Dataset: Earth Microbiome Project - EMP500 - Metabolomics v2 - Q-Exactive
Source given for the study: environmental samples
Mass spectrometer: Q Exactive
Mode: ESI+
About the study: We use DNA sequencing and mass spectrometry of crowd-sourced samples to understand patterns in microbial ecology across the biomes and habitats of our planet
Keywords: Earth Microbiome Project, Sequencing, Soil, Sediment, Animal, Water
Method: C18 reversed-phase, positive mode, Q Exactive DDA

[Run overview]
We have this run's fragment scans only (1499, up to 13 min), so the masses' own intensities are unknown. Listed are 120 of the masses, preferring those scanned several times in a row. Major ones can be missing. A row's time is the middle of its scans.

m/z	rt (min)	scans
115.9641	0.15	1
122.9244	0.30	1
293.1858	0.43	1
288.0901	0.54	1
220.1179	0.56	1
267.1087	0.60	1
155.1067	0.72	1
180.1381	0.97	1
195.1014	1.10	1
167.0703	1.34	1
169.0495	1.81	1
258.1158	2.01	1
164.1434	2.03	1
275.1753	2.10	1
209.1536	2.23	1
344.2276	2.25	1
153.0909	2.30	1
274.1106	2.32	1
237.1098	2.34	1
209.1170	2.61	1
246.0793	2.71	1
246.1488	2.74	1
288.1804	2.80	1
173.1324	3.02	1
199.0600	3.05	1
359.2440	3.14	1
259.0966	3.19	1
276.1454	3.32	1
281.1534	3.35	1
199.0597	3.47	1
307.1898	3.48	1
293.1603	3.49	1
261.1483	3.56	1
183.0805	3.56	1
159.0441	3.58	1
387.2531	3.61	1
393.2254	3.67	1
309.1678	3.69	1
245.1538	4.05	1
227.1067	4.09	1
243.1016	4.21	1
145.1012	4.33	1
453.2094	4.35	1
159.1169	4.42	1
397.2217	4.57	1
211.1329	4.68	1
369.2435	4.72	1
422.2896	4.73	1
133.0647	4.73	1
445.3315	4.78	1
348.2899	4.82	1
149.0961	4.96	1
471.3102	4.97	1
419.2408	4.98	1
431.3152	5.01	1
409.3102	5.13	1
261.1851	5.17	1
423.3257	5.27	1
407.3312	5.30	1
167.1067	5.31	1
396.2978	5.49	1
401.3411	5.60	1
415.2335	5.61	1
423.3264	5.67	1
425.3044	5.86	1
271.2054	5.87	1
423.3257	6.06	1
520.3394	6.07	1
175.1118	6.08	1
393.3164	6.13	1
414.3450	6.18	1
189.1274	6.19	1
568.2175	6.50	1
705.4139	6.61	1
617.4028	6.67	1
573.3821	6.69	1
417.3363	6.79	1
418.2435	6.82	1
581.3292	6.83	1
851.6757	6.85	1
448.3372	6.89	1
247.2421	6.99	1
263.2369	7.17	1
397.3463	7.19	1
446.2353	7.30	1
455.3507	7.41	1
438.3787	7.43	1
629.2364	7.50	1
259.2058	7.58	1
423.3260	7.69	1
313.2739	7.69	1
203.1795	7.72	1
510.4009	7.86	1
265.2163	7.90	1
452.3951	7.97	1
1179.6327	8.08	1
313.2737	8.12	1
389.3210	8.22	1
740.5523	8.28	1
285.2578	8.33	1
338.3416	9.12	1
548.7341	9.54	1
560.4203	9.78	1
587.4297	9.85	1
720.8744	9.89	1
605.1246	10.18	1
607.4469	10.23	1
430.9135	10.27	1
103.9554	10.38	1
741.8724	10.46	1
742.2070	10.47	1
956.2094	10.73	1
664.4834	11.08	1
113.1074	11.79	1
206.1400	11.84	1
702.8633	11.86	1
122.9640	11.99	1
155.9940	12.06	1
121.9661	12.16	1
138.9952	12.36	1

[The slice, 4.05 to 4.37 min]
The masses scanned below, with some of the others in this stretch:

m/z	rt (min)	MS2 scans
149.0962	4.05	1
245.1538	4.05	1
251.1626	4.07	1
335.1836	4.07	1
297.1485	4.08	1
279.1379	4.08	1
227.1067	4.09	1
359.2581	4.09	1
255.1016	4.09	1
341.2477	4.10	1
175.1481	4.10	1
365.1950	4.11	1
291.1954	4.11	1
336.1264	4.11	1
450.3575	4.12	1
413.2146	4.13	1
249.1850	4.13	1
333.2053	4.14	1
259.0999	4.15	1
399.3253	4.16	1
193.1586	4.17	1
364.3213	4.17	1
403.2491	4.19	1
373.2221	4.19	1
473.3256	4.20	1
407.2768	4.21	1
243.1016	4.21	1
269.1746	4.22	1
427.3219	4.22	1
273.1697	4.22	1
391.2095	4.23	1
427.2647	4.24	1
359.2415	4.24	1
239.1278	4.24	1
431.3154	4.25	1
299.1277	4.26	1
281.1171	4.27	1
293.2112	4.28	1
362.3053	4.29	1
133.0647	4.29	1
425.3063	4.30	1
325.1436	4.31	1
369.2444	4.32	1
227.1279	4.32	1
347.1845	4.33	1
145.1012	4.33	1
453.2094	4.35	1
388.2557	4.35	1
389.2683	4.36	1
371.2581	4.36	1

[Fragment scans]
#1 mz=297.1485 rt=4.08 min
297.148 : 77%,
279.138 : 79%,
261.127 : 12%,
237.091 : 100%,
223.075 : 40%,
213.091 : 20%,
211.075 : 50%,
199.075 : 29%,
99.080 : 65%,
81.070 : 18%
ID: Composition C19H21O3+; not identified further.
Peaks: 81.070 C6H9+; 99.080 C6H11O+; 199.075 C13H11O2+ (loss of C6H10O); 211.075 C14H11O2+ (loss of C5H10O); 213.091 C14H13O2+ (loss of C5H8O); 223.075 C15H11O2+ (loss of C4H10O); 237.091 C16H13O2+ (loss of C3H8O); 261.127 C19H17O+ (loss of 2 H2O); 279.138 C19H19O2+ (loss of H2O); 297.148 C19H21O3+ (precursor)

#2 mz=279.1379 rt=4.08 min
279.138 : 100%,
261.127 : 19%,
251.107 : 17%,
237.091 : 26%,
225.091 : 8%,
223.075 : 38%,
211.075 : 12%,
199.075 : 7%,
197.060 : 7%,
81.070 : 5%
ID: Composition C19H19O2+; not identified further.
Peaks: 81.070 C6H9+; 197.060 C13H9O2+ (loss of C6H10); 199.075 C13H11O2+ (loss of C6H8); 211.075 C14H11O2+ (loss of C5H8); 223.075 C15H11O2+ (loss of C4H8); 225.091 C15H13O2+ (loss of C4H6); 237.091 C16H13O2+ (loss of C3H6); 251.107 C17H15O2+ (loss of C2H4); 261.127 C19H17O+ (loss of H2O); 279.138 C19H19O2+ (precursor)

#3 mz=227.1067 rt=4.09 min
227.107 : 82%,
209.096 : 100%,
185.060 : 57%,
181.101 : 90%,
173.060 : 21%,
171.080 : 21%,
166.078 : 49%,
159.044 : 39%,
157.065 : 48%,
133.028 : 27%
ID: Composition C15H15O2+; not identified further.
Peaks: 133.028 C8H5O2+ (loss of C7H10); 157.065 C11H9O+ (loss of C4H6O); 159.044 C10H7O2+ (loss of C5H8); 166.078 C13H10+•; 171.080 C12H11O+ (loss of C3H4O); 173.060 C11H9O2+ (loss of C4H6); 181.101 C14H13+ (loss of CH2O2); 185.060 C12H9O2+ (loss of C3H6); 209.096 C15H13O+ (loss of H2O); 227.107 C15H15O2+ (precursor)

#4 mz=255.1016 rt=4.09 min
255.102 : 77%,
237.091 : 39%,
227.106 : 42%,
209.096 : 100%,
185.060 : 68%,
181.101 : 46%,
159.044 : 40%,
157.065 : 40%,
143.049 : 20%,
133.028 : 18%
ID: Composition C16H15O3+; not identified further.
Peaks: 133.028 C8H5O2+; 143.049 C10H7O+; 157.065 C11H9O+ (loss of C5H6O2); 159.044 C10H7O2+ (loss of C6H8O); 181.101 C14H13+ (loss of C2H2O3); 185.060 C12H9O2+ (loss of C4H6O); 209.096 C15H13O+ (loss of CH2O2); 227.106 C15H15O2+ (loss of CO); 237.091 C16H13O2+ (loss of H2O); 255.102 C16H15O3+ (precursor)

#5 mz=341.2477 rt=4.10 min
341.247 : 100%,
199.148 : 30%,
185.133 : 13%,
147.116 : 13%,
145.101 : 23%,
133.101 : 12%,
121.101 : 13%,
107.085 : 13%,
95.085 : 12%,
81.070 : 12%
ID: Composition C23H33O2+; not identified further.
Peaks: 81.070 C6H9+; 95.085 C7H11+; 107.085 C8H11+; 185.133 C14H17+; 199.148 C15H19+; 341.247 C23H33O2+ (precursor)

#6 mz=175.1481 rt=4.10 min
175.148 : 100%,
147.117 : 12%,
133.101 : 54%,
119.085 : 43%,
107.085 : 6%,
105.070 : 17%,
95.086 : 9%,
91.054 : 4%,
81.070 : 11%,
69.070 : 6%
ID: Composition C13H19+; not identified further.
Peaks: 69.070 C5H9+; 81.070 C6H9+ (loss of C7H10); 91.054 C7H7+ (loss of C6H12); 95.086 C7H11+ (loss of C6H8); 105.070 C8H9+ (loss of C5H10); 107.085 C8H11+ (loss of C5H8); 119.085 C9H11+ (loss of C4H8); 175.148 C13H19+ (precursor)

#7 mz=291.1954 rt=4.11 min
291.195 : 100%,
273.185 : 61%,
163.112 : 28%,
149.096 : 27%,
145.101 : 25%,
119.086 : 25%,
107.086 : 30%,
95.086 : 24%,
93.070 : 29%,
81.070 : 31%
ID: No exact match. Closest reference: Isopetasol, CC(C)=C1CC2(C)C(=CC1=O)CCC(O)C2C ([M+H]+ 235.1693), shifted by +56.0262 (+C3H4O). So [M+H]+ of C18H26O3. Treat the relationship as a lead only.
Peaks: 81.070 C6H9+; 93.070 C7H9+; 95.086 C7H11+; 107.086 C8H11+; 119.086 C9H11+; 149.096 C10H13O+; 163.112 C11H15O+; 273.185 C18H25O2+ (loss of H2O); 291.195 C18H27O3+ (precursor)

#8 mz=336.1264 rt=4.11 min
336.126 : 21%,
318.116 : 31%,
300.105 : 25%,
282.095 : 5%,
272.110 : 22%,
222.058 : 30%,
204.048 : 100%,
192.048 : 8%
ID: Ion C17H22NO4S+, likely [M+H]+ of C17H21NO4S; structure open.
Peaks: 192.048 C10H10NOS+; 204.048 C11H10NOS+; 222.058 C11H12NO2S+; 272.110 C16H18NOS+ (loss of CH2O2 + H2O); 282.095 C17H16NOS+ (loss of 3 H2O); 300.105 C17H18NO2S+ (loss of 2 H2O); 318.116 C17H20NO3S+ (loss of H2O); 336.126 C17H22NO4S+ (precursor)

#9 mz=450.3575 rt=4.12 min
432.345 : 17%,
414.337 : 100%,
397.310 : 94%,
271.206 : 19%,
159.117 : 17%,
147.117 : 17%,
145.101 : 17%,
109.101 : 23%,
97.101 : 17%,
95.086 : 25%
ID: Composition C27H48NO4+; not identified further. Class: Steroids and steroid derivatives.
Peaks: 95.086 C7H11+; 97.101 C7H13+; 109.101 C8H13+; 159.117 C12H15+; 397.310 C27H41O2+ (loss of 2 H2O + NH3); 414.337 C27H44NO2+ (loss of 2 H2O)

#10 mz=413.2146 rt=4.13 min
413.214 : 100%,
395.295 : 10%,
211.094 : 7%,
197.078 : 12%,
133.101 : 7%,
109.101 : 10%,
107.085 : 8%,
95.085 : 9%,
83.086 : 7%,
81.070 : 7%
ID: Ion C19H34NaO8+, likely [M+Na]+ of C19H34O8; structure open. Class: Fatty Acyls.
Peaks: 81.070 C6H9+; 83.086 C6H11+; 95.085 C7H11+; 107.085 C8H11+; 109.101 C8H13+; 197.078 C8H14NaO4+; 211.094 C9H16NaO4+; 413.214 C19H34NaO8+ (precursor)

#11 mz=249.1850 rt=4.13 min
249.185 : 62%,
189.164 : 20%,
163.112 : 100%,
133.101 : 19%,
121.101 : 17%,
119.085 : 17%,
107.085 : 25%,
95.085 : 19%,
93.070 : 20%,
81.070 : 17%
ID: Composition C16H25O2+; not identified further.
Peaks: 81.070 C6H9+; 93.070 C7H9+; 95.085 C7H11+; 107.085 C8H11+; 119.085 C9H11+; 163.112 C11H15O+ (loss of C5H10O); 189.164 C14H21+ (loss of C2H4O2); 249.185 C16H25O2+ (precursor)

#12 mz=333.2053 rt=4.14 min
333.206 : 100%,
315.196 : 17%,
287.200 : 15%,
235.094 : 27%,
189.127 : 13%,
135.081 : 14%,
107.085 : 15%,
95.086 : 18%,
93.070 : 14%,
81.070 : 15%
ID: Composition C20H29O4+; not identified further.
Peaks: 81.070 C6H9+; 93.070 C7H9+; 95.086 C7H11+; 107.085 C8H11+; 135.081 C9H11O+; 189.127 C13H17O+; 287.200 C19H27O2+ (loss of CH2O2); 315.196 C20H27O3+ (loss of H2O); 333.206 C20H29O4+ (precursor)

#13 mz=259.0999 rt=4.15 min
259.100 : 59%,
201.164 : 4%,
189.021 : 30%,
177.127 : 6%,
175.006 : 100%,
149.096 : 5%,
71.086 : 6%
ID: Best ion formula, uncertain: C12H19O4S+.
Peaks: 71.086 C5H11+; 149.096 C10H13O+; 175.006 C6H7O4S+ (loss of C6H12); 177.127 C12H17O+ (loss of H2O3S); 189.021 C7H9O4S+ (loss of C5H10); 259.100 C12H19O4S+ (precursor)

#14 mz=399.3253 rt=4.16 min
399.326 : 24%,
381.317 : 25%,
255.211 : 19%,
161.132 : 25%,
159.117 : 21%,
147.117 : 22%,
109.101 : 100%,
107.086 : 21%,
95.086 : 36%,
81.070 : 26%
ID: Composition C27H43O2+; not identified further. Class: Steroids and steroid derivatives.
Peaks: 81.070 C6H9+; 95.086 C7H11+; 107.086 C8H11+; 109.101 C8H13+; 159.117 C12H15+; 161.132 C12H17+; 255.211 C19H27+; 399.326 C27H43O2+ (precursor)

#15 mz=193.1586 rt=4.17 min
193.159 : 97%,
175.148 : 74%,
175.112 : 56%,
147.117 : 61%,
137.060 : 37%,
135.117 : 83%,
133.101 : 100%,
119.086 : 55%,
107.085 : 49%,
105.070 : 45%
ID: Composition C13H21O+; not identified further.
Peaks: 105.070 C8H9+ (loss of C5H12O); 107.085 C8H11+ (loss of C5H10O); 119.086 C9H11+ (loss of C4H10O); 175.148 C13H19+ (loss of H2O); 193.159 C13H21O+ (precursor)

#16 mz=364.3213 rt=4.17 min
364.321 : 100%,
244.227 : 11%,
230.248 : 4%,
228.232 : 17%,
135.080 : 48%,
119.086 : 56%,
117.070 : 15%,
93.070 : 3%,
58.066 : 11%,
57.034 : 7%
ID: Ion C23H42NO2+, likely [M]+ of C23H42NO2; structure open. Class: Benzene and substituted derivatives.
Peaks: 57.034 C3H5O+; 58.066 C3H8N+; 93.070 C7H9+; 117.070 C9H9+; 119.086 C9H11+; 135.080 C9H11O+; 228.232 C14H30NO+; 230.248 C14H32NO+; 244.227 C14H30NO2+; 364.321 C23H42NO2+ (precursor)

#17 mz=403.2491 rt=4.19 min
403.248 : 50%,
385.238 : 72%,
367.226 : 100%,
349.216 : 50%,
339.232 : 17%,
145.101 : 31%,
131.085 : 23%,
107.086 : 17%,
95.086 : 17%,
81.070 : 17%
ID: Ion C24H35O5+, likely [M+H]+ of C24H34O5; structure open. Class: Steroids and steroid derivatives.
Peaks: 81.070 C6H9+; 95.086 C7H11+; 107.086 C8H11+; 131.085 C10H11+; 339.232 C23H31O2+ (loss of CH2O2 + H2O); 349.216 C24H29O2+ (loss of 3 H2O); 367.226 C24H31O3+ (loss of 2 H2O); 385.238 C24H33O4+ (loss of H2O); 403.248 C24H35O5+ (precursor)

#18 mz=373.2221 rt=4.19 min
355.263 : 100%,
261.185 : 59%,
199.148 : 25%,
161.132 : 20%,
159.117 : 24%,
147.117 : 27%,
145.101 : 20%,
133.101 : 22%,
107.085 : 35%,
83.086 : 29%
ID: Best ion formula, uncertain: C19H33O7+. This ion alone may not settle the call.
Peaks: 83.086 C6H11+; 107.085 C8H11+; 159.117 C12H15+; 161.132 C12H17+; 199.148 C15H19+; 261.185 C17H25O2+

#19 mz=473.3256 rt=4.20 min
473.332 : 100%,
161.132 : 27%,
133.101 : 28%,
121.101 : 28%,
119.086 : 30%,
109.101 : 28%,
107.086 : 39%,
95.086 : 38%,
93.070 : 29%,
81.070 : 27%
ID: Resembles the [M+H-H2O]+ spectrum of alisol A 24-acetate (CC(=O)OC(C(O)CC(C)C1=C2CC(O)C3C4(C)CCC(=O)C(C)(C)C4CCC3(C)C2(C)CC1)C(C)(C)O, m/z 515.3731); the precursor differs by -C3H6. That gives C29H45O5+. The formula is firmer than the structure.
Peaks: 81.070 C6H9+; 93.070 C7H9+; 95.086 C7H11+; 107.086 C8H11+; 109.101 C8H13+; 119.086 C9H11+; 161.132 C12H17+

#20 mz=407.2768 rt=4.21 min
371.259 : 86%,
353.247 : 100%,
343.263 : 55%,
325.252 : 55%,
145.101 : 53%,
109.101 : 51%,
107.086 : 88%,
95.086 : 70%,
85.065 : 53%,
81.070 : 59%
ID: Low-mass fragments fit 109.101 C8H13+, 107.086 C8H11+, 95.086 C7H11+, 85.065 C5H9O+, 81.070 C6H9+. No formula scored well. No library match.

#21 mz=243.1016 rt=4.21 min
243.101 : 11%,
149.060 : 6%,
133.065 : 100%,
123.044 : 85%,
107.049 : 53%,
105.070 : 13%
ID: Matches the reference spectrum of Equol. Formula C15H14O3, ion [M+H]+, structure Oc1ccc(C2COc3cc(O)ccc3C2)cc1. Regioisomers cannot be ruled out by MS2. (Isoflavonoids).
Peaks: 105.070 C8H9+; 107.049 C7H7O+ hydroxybenzyl; 123.044 C7H7O2+; 133.065 C9H9O+; 149.060 C9H9O2+ from *C1COc2cc(O)ccc2C1; 243.101 C15H15O3+ (precursor)

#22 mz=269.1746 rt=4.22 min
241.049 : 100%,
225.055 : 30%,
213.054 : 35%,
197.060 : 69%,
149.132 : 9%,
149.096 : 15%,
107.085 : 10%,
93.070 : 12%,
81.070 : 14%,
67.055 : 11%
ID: Composition C15H25O4+; not identified further. This scan alone may not settle the call.

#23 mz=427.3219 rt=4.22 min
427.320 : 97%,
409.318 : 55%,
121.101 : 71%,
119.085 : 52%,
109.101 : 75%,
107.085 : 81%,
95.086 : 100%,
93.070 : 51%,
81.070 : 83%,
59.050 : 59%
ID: Composition C28H43O3+; not identified further.
Peaks: 59.050 C3H7O+; 81.070 C6H9+; 93.070 C7H9+; 95.086 C7H11+; 107.085 C8H11+; 109.101 C8H13+; 119.085 C9H11+; 427.320 C28H43O3+ (precursor)

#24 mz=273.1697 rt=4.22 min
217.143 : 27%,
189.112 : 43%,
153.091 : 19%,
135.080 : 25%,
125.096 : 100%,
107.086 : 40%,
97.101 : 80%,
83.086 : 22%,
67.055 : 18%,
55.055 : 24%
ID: Ion C14H25O5+, likely [M+H]+ of C14H24O5; structure open.
Peaks: 55.055 C4H7+; 67.055 C5H7+; 83.086 C6H11+; 97.101 C7H13+; 107.086 C8H11+; 125.096 C8H13O+; 135.080 C9H11O+; 153.091 C9H13O2+; 189.112 C9H17O4+ (loss of C5H8O); 217.143 C11H21O4+ (loss of C3H4O)

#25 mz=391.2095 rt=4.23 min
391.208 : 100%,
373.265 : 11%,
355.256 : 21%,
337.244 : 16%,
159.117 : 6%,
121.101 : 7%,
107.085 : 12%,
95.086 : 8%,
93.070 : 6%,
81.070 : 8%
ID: Best ion formula, uncertain: C20H32NaO6+.
Peaks: 81.070 C6H9+; 93.070 C7H9+; 95.086 C7H11+; 107.085 C8H11+; 159.117 C12H15+; 391.208 C20H32NaO6+ (precursor)

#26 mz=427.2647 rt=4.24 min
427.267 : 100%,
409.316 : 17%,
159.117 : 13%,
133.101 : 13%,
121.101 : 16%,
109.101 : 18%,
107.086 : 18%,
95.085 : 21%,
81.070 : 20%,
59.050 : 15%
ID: Low-mass fragments fit 159.117 C12H15+, 109.101 C8H13+, 107.086 C8H11+, 95.085 C7H11+, 81.070 C6H9+, 59.050 C3H7O+. Tentative formulas, best first: C18H39N2O9+, score 0.17. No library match.

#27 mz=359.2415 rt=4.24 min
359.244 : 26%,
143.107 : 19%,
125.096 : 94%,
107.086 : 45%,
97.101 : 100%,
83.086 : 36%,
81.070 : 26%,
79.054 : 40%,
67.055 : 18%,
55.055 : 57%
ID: Composition C19H35O6+; not identified further. This ion alone may not settle the call.
Peaks: 55.055 C4H7+; 67.055 C5H7+; 79.054 C6H7+; 81.070 C6H9+; 83.086 C6H11+; 97.101 C7H13+; 107.086 C8H11+; 125.096 C8H13O+; 143.107 C8H15O2+; 359.244 C19H35O6+ (precursor)

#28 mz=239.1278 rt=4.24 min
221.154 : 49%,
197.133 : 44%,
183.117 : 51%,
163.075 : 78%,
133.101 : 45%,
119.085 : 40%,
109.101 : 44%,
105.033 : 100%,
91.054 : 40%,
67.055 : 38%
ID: Ion C13H19O4+, likely [M+H]+ of C13H18O4; structure open.
Peaks: 67.055 C5H7+; 91.054 C7H7+; 105.033 C7H5O+; 109.101 C8H13+; 119.085 C9H11+; 163.075 C10H11O2+ (loss of C3H8O2)

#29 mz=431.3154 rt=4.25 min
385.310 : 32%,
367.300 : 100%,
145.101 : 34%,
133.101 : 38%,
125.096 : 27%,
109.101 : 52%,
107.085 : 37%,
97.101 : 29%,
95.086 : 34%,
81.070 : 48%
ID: Composition C27H43O4+; not identified further.
Peaks: 81.070 C6H9+; 95.086 C7H11+; 97.101 C7H13+; 107.085 C8H11+; 109.101 C8H13+; 125.096 C8H13O+; 367.300 C26H39O+ (loss of CH2O2 + H2O); 385.310 C26H41O2+ (loss of CH2O2)

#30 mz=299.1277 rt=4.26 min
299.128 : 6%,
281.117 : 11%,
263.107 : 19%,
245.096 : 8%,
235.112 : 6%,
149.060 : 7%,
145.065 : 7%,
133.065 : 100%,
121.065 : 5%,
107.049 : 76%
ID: [M+H]+, C18H18O4, O=C1OCC(Cc2cccc(O)c2)C1Cc1cccc(O)c1, Enterolactone [level 2]. (Lignans, neolignans and related compounds / Furanoid lignans).
Peaks: 107.049 C7H7O+ from *Cc1cccc(O)c1; 121.065 C8H9O+; 133.065 C9H9O+; 145.065 C10H9O+; 149.060 C9H9O2+; 235.112 C17H15O+ (loss of CH2O2 + H2O); 245.096 C18H13O+ (loss of 3 H2O); 263.107 C18H15O2+ (loss of 2 H2O); 281.117 C18H17O3+ (loss of H2O); 299.128 C18H19O4+ (precursor)

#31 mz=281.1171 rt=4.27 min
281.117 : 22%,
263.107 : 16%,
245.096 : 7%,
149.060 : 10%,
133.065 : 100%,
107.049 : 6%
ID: Elutes with scan 30, and together they fit one molecule, C18H18O4, as [M+H]+ there and [M+H-H2O]+ here. So this ion is probably C18H17O3+.
Peaks: 107.049 C7H7O+; 133.065 C9H9O+; 149.060 C9H9O2+; 245.096 C18H13O+ (loss of 2 H2O); 263.107 C18H15O2+ (loss of H2O); 281.117 C18H17O3+ (precursor)

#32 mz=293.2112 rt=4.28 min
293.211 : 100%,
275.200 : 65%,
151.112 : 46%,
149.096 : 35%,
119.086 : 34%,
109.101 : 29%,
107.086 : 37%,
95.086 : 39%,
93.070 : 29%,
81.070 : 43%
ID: Composition C18H29O3+; not identified further. Class: Fatty Acyls.
Peaks: 81.070 C6H9+; 93.070 C7H9+; 95.086 C7H11+; 107.086 C8H11+; 109.101 C8H13+; 119.086 C9H11+; 149.096 C10H13O+; 151.112 C10H15O+; 275.200 C18H27O2+ (loss of H2O); 293.211 C18H29O3+ (precursor)

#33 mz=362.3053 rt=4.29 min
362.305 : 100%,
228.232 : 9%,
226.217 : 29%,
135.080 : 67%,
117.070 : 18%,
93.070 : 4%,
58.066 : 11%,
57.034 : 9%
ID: Composition C23H40NO2+; not identified further. Class: Benzene and substituted derivatives.
Peaks: 57.034 C3H5O+; 58.066 C3H8N+; 93.070 C7H9+; 117.070 C9H9+; 135.080 C9H11O+; 226.217 C14H28NO+; 228.232 C14H30NO+; 362.305 C23H40NO2+ (precursor)

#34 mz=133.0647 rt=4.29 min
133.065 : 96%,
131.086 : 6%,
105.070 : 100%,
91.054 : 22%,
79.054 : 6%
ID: Composition C9H9O+; not identified further.
Peaks: 79.054 C6H7+ (loss of C3H2O); 91.054 C7H7+ (loss of C2H2O); 105.070 C8H9+ (loss of CO); 133.065 C9H9O+ (precursor)

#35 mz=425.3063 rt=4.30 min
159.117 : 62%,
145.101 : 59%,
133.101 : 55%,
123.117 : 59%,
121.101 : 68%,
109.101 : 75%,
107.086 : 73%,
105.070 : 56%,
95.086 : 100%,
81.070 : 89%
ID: Tentative formulas, best first: C28H41O3+, score 0.84. Under C28H41O3+: fragment formulas: 159.117 C12H15+, 123.117 C9H15+, 109.101 C8H13+, 107.086 C8H11+, 105.070 C8H9+, 95.086 C7H11+, 81.070 C6H9+. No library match.

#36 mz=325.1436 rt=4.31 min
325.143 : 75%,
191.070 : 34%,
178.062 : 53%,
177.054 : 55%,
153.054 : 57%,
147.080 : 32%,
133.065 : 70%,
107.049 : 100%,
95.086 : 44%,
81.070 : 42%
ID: Best ion formula, uncertain: C20H21O4+.
Peaks: 81.070 C6H9+; 95.086 C7H11+; 107.049 C7H7O+; 133.065 C9H9O+; 147.080 C10H11O+; 153.054 C8H9O3+; 177.054 C10H9O3+; 178.062 C10H10O3+•; 191.070 C11H11O3+; 325.143 C20H21O4+ (precursor)

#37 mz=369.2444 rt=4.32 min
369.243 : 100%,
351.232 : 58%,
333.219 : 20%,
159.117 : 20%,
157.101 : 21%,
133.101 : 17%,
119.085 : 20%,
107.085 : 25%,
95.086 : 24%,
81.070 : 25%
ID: Low-mass fragments fit 159.117 C12H15+, 157.101 C12H13+, 119.085 C9H11+, 107.085 C8H11+, 95.086 C7H11+, 81.070 C6H9+. No formula scored well. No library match.

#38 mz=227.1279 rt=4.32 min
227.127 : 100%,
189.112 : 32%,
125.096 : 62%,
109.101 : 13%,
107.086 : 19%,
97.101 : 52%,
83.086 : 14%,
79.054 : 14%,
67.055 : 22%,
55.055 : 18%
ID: Composition C12H19O4+; not identified further.
Peaks: 55.055 C4H7+; 67.055 C5H7+; 79.054 C6H7+; 83.086 C6H11+; 97.101 C7H13+; 107.086 C8H11+; 109.101 C8H13+; 125.096 C8H13O+; 189.112 C9H17O4+ (loss of C3H2); 227.127 C12H19O4+ (precursor)

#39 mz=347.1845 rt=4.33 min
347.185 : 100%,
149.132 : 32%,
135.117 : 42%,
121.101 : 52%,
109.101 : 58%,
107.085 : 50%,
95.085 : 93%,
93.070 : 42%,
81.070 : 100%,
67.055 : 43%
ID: Composition C20H27O5+; not identified further. Class: Prenol lipids.
Peaks: 67.055 C5H7+; 81.070 C6H9+; 93.070 C7H9+; 95.085 C7H11+; 107.085 C8H11+; 109.101 C8H13+; 149.132 C11H17+; 347.185 C20H27O5+ (precursor)

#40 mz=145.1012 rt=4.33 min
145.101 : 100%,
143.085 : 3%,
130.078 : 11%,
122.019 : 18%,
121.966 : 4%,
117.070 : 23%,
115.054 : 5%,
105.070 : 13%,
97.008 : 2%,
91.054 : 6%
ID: Composition C11H13+; not identified further.
Peaks: 91.054 C7H7+ (loss of C4H6); 105.070 C8H9+ (loss of C3H4); 115.054 C9H7+ (loss of C2H6); 117.070 C9H9+ (loss of C2H4); 130.078 C10H10+•
Structure candidates for C11H14O [M+H-H2O]+, most likely first: 0.04 4-methyl-1,2,3,4-tetrahydronaphthalen-1-ol, CC1CCC(O)c2ccccc21; 0.04 1-methyl-3,4-dihydro-2H-naphthalen-1-ol, CC1(O)CCCc2ccccc21; 0.03 2,2-dimethyl-1,3-dihydroinden-1-ol, CC1(C)Cc2ccccc2C1O; 0.89 none of these

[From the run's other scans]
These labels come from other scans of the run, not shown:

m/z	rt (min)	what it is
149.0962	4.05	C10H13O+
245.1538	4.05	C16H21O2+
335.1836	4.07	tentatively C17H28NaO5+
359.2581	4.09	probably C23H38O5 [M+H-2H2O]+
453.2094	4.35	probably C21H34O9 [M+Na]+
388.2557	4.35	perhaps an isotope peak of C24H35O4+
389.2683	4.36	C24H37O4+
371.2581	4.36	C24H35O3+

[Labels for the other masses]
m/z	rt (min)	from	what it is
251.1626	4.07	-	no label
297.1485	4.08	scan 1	C19H21O3+
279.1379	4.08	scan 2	C19H19O2+
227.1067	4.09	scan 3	C15H15O2+
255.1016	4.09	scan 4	C16H15O3+
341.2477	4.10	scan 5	C23H33O2+
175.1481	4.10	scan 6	C13H19+
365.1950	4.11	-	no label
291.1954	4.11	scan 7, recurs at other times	probably C18H26O3 [M+H]+ (perhaps background, or a peak's tail)
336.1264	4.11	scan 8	probably C17H21NO4S [M+H]+
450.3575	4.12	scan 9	C27H48NO4+
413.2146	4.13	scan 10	probably C19H34O8 [M+Na]+
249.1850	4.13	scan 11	C16H25O2+
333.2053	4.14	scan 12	C20H29O4+
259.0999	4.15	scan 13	tentatively C12H19O4S+
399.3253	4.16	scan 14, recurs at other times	C27H43O2+ (perhaps background, or a peak's tail)
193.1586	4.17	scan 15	C13H21O+
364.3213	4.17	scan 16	probably C23H42NO2 [M]+
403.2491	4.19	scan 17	probably C24H34O5 [M+H]+
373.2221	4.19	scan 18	tentatively C19H33O7+
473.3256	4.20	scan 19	C29H45O5+
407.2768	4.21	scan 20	no label
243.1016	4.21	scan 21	putatively Equol, C15H14O3 [M+H]+
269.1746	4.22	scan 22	probably C15H25O4+
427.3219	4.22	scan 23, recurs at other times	C28H43O3+ (perhaps background, or a peak's tail)
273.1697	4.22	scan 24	probably C14H24O5 [M+H]+
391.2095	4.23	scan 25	tentatively C20H32NaO6+
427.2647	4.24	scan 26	no label
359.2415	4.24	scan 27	probably C19H35O6+
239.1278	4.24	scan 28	probably C13H18O4 [M+H]+
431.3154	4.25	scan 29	C27H43O4+
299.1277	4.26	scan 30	putatively Enterolactone, C18H18O4 [M+H]+
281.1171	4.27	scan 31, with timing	probably [M+H-H2O]+ of the molecule that gives 299.1277 (putatively Enterolactone)
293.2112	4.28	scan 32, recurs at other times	C18H29O3+ (perhaps background, or a peak's tail)
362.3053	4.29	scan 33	C23H40NO2+
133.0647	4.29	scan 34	C9H9O+
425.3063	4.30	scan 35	no label
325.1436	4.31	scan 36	tentatively C20H21O4+
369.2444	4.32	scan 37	no label
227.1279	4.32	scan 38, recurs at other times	C12H19O4+ (perhaps background, or a peak's tail)
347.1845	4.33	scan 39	C20H27O5+
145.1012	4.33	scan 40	C11H13+

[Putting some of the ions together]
- At 4.26 min, 2 masses probably come from one molecule, putatively Enterolactone (C18H18O4): 299.1277 [M+H]+ and 281.1171 [M+H-H2O]+.